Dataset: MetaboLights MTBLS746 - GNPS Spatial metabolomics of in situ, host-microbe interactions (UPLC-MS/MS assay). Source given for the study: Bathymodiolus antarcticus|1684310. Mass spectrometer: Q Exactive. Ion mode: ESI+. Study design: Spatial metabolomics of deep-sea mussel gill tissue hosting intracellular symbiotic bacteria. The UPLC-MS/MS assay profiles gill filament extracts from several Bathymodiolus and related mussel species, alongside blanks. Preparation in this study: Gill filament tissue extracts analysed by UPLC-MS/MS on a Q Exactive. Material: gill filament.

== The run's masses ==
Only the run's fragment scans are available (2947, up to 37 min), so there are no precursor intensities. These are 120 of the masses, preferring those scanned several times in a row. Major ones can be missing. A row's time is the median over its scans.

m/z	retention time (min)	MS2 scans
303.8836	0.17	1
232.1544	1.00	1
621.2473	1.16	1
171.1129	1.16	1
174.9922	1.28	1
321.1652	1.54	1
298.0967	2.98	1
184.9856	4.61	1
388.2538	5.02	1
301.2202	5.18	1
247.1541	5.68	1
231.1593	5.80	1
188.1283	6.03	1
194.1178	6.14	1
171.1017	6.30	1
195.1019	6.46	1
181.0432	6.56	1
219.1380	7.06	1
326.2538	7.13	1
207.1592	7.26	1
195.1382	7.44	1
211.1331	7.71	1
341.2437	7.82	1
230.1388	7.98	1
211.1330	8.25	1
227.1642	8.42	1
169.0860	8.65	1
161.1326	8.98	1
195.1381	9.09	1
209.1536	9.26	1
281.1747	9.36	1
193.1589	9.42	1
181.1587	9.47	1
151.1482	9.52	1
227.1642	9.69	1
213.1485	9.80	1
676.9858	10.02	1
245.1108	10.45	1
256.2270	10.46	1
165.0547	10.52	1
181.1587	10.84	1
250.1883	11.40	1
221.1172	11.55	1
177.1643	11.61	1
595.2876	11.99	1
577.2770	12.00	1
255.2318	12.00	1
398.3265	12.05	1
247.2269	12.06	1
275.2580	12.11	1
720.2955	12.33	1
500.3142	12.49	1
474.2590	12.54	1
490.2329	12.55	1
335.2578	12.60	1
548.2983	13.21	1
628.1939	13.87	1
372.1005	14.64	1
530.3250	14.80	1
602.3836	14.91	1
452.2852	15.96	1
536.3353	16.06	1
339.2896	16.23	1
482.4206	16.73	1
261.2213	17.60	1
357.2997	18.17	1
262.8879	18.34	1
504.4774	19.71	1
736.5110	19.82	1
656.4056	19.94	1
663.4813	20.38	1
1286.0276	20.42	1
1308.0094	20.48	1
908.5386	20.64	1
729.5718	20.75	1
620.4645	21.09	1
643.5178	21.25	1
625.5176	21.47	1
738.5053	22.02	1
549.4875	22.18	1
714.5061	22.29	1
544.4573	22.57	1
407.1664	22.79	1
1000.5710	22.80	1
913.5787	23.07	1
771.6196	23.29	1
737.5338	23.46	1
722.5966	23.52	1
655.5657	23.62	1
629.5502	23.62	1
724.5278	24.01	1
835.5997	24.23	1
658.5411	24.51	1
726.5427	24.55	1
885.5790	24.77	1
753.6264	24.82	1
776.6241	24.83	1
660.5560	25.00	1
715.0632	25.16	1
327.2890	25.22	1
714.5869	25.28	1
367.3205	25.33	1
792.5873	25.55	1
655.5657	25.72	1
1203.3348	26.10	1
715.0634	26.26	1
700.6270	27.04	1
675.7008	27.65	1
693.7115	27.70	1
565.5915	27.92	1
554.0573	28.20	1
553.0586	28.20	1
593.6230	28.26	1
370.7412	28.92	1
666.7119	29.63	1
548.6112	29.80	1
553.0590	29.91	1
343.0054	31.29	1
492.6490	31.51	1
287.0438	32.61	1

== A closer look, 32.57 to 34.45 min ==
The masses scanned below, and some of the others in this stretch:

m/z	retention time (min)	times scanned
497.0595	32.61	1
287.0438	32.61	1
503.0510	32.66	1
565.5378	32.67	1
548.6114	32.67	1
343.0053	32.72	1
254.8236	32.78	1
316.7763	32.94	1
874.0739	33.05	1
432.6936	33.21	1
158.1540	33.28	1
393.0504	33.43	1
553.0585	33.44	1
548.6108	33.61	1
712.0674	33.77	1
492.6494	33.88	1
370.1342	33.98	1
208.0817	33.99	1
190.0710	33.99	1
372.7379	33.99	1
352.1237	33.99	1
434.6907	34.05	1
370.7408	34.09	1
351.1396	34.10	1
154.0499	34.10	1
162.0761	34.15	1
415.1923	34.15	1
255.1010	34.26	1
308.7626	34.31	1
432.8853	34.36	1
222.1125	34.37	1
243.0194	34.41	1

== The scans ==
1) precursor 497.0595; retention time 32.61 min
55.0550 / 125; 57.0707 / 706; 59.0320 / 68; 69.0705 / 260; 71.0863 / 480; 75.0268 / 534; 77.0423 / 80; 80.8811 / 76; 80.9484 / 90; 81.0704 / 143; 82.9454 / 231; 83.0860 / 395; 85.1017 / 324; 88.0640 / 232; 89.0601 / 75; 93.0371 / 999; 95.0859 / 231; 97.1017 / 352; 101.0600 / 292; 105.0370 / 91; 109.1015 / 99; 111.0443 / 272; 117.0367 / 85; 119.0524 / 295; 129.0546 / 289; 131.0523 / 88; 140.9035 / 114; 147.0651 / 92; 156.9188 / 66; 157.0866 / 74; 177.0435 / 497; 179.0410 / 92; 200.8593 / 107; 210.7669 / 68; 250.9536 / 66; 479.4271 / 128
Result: Low-mass fragments fit 157.0866 C8H13O3+, 111.0443 C6H7O2+, 109.1015 C8H13+, 101.0600 C5H9O2+, 97.1017 C7H13+, 95.0859 C7H11+, 89.0601 C4H9O2+, 85.1017 C6H13+, 83.0860 C6H11+, 81.0704 C6H9+, 71.0863 C5H11+, 69.0705 C5H9+, 57.0707 C4H9+, 55.0550 C4H7+.

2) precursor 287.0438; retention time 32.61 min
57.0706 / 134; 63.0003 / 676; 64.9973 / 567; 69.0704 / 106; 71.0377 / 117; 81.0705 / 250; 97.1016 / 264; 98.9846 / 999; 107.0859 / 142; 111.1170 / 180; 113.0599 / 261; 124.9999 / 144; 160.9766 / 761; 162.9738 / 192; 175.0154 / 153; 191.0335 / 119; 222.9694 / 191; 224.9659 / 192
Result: Low-mass fragments fit 113.0599 C6H9O2+, 107.0859 C8H11+, 81.0705 C6H9+, 69.0704 C5H9+, 57.0706 C4H9+.

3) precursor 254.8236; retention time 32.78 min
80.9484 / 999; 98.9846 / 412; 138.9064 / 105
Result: Reads as salt cluster ion (Cl4Na5+).

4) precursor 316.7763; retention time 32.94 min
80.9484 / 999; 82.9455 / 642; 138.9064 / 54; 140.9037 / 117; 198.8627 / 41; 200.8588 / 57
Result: Likely inorganic or metal-containing ion.

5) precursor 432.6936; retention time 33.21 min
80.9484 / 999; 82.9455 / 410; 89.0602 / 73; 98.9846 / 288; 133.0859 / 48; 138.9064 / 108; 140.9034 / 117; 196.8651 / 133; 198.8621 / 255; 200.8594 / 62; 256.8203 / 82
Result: Likely inorganic or metal-containing ion.

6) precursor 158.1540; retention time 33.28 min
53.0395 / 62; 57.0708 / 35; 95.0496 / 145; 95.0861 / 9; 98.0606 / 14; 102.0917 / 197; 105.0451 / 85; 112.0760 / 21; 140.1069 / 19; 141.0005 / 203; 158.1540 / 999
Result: Ion C9H20NO+, likely [M+H]+ of C9H19NO; structure open.

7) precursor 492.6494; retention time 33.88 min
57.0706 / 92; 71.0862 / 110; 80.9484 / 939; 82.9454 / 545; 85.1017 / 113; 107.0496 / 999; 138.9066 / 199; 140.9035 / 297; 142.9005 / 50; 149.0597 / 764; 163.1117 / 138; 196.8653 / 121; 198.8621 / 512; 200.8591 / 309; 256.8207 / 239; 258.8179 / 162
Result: Low-mass fragments fit 107.0496 C7H7O+, 85.1017 C6H13+, 71.0862 C5H11+, 57.0706 C4H9+.

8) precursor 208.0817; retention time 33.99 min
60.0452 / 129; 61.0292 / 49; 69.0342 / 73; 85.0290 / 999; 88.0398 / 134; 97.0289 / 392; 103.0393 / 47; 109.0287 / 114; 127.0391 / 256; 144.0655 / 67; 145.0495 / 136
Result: Ion formula C7H14NO6+; adduct and structure open.
Fragment ions: 145.0495 = C6H9O4+ | 144.0655 = C6H10NO3+ | 127.0391 = C6H7O3+ | 109.0287 = C6H5O2+ | 103.0393 = C4H7O3+ | 97.0289 = C5H5O2+ | 88.0398 = C3H6NO2+ | 85.0290 = C4H5O2+ | 69.0342 = C4H5O+ | 61.0292 = C2H5O2+ | 60.0452 = C2H6NO+

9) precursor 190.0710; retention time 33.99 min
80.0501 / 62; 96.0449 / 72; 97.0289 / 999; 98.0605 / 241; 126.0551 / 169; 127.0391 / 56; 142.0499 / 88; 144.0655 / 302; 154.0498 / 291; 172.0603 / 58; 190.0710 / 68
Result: Ion formula C7H12NO5+; adduct and structure open.
Fragment ions: 190.0710 = precursor | 172.0603 = C7H10NO4+ | 154.0498 = C7H8NO3+ | 144.0655 = C6H10NO3+ | 142.0499 = C6H8NO3+ | 127.0391 = C6H7O3+ | 126.0551 = C6H8NO2+ | 98.0605 = C5H8NO+ | 97.0289 = C5H5O2+ | 96.0449 = C5H6NO+ | 80.0501 = C5H6N+

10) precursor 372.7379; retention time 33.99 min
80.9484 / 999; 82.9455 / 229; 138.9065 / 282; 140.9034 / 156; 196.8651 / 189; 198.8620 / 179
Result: Likely inorganic or metal-containing ion.

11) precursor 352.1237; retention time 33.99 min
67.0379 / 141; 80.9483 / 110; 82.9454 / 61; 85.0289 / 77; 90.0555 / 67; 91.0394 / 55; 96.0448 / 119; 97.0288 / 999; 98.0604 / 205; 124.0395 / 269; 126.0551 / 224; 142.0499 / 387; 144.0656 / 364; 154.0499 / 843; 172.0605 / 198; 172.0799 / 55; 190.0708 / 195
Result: Ion formula C13H22NO10+; adduct and structure open. Class: Organooxygen compounds.
Fragment ions: 190.0708 = C7H12NO5+ | 172.0605 = C7H10NO4+ | 154.0499 = C7H8NO3+ | 144.0656 = C6H10NO3+ | 142.0499 = C6H8NO3+ | 126.0551 = C6H8NO2+ | 124.0395 = C6H6NO2+ | 98.0604 = C5H8NO+ | 97.0288 = C5H5O2+ | 96.0448 = C5H6NO+ | 91.0394 = C3H7O3+ | 90.0555 = C3H8NO2+ | 85.0289 = C4H5O2+

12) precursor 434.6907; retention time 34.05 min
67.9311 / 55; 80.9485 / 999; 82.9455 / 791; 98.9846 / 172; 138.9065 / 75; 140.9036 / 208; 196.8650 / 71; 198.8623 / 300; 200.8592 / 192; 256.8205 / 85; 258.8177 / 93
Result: Likely inorganic or metal-containing ion.

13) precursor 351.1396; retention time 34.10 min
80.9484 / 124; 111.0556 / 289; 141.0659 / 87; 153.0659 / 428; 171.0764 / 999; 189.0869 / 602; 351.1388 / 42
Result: Ion C13H23N2O9+, likely [M+H]+ of C13H22N2O9; structure open.
Fragment ions: 351.1388 = precursor | 189.0869 = C7H13N2O4+ | 171.0764 = C7H11N2O3+ | 153.0659 = C7H9N2O2+ | 141.0659 = C6H9N2O2+ | 111.0556 = C5H7N2O+

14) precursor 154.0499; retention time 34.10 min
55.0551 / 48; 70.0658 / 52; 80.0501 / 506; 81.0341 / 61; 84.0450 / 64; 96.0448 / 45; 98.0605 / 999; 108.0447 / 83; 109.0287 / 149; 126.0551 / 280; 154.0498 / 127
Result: Ion formula C7H8NO3+; adduct and structure open.
Fragment ions: 154.0498 = precursor | 126.0551 = C6H8NO2+ | 109.0287 = C6H5O2+ | 108.0447 = C6H6NO+ | 98.0605 = C5H8NO+ | 96.0448 = C5H6NO+ | 84.0450 = C4H6NO+ | 81.0341 = C5H5O+ | 80.0501 = C5H6N+ | 70.0658 = C4H8N+ | 55.0551 = C4H7+

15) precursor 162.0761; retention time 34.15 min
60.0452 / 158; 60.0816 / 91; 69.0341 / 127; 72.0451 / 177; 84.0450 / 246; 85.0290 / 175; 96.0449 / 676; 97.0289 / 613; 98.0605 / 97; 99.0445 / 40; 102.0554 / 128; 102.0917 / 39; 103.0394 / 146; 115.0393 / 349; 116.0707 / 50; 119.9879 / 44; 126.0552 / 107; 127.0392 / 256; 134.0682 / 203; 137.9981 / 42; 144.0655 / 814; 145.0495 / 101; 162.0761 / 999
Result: Level 4: C6H12NO4+.
Fragment ions: 162.0761 = precursor | 145.0495 = C6H9O4+ | 144.0655 = C6H10NO3+ | 127.0392 = C6H7O3+ | 126.0552 = C6H8NO2+ | 116.0707 = C5H10NO2+ | 115.0393 = C5H7O3+ | 103.0394 = C4H7O3+ | 102.0554 = C4H8NO2+ | 99.0445 = C5H7O2+ | 98.0605 = C5H8NO+ | 97.0289 = C5H5O2+ | 96.0449 = C5H6NO+ | 85.0290 = C4H5O2+ | 84.0450 = C4H6NO+ | 72.0451 = C3H6NO+ | 69.0341 = C4H5O+ | 60.0816 = C3H10N+ | 60.0452 = C2H6NO+

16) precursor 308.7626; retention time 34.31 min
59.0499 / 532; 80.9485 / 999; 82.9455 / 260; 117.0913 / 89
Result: Likely inorganic or metal-containing ion.

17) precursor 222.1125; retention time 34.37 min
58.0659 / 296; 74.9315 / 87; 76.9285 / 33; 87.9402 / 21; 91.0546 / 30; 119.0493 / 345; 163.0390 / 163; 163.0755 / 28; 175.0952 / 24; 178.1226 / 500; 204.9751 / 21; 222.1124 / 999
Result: Ion formula C12H16NO3+; adduct and structure open.
Fragment ions: 222.1124 = precursor | 178.1226 = C11H16NO+ | 163.0755 = C10H11O2+ | 163.0390 = C9H7O3+ | 119.0493 = C8H7O+ | 91.0546 = C7H7+ | 58.0659 = C3H8N+
Candidates for C12H16NO3 [M]+, with the chance of each: C[N+](C)(C)CC(=O)c1ccc(C(=O)O)cc1 (in silico), p=9% | C[N+](C)(C)C(C(=O)O)C(=O)c1ccccc1 (in silico), p=7% | not listed, p=84%

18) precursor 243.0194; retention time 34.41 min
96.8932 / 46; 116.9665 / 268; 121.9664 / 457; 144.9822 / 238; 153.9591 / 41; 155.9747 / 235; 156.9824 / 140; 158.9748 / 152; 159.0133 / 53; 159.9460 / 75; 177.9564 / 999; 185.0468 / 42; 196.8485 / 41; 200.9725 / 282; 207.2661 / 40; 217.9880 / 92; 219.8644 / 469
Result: Likely inorganic or metal-containing ion.

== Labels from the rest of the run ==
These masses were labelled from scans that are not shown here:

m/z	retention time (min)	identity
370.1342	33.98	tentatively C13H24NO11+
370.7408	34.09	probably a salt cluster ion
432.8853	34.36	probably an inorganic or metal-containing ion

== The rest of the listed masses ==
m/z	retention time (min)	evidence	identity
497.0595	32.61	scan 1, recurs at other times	unlabelled (perhaps background, or a peak's tail)
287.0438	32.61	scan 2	unlabelled
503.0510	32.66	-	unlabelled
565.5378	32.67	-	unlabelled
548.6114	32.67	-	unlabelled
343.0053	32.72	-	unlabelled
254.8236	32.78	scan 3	probably a salt cluster ion
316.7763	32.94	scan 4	probably an inorganic or metal-containing ion
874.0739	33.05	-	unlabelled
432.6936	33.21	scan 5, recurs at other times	probably an inorganic or metal-containing ion (perhaps background, or a peak's tail)
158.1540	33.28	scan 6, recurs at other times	probably C9H19NO [M+H]+ (perhaps background, or a peak's tail)
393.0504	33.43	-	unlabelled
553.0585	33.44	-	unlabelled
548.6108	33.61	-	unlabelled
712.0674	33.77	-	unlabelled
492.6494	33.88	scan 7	unlabelled
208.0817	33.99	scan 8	C7H14NO6+
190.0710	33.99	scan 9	C7H12NO5+
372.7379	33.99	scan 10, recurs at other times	probably an inorganic or metal-containing ion (perhaps background, or a peak's tail)
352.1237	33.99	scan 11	C13H22NO10+
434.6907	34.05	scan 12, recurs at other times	probably an inorganic or metal-containing ion (perhaps background, or a peak's tail)
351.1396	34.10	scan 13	probably C13H22N2O9 [M+H]+
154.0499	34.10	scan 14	C7H8NO3+
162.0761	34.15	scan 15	C6H12NO4+
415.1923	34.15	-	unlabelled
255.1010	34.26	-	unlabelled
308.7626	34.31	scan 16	probably an inorganic or metal-containing ion
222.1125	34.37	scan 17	C12H16NO3+
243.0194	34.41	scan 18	probably an inorganic or metal-containing ion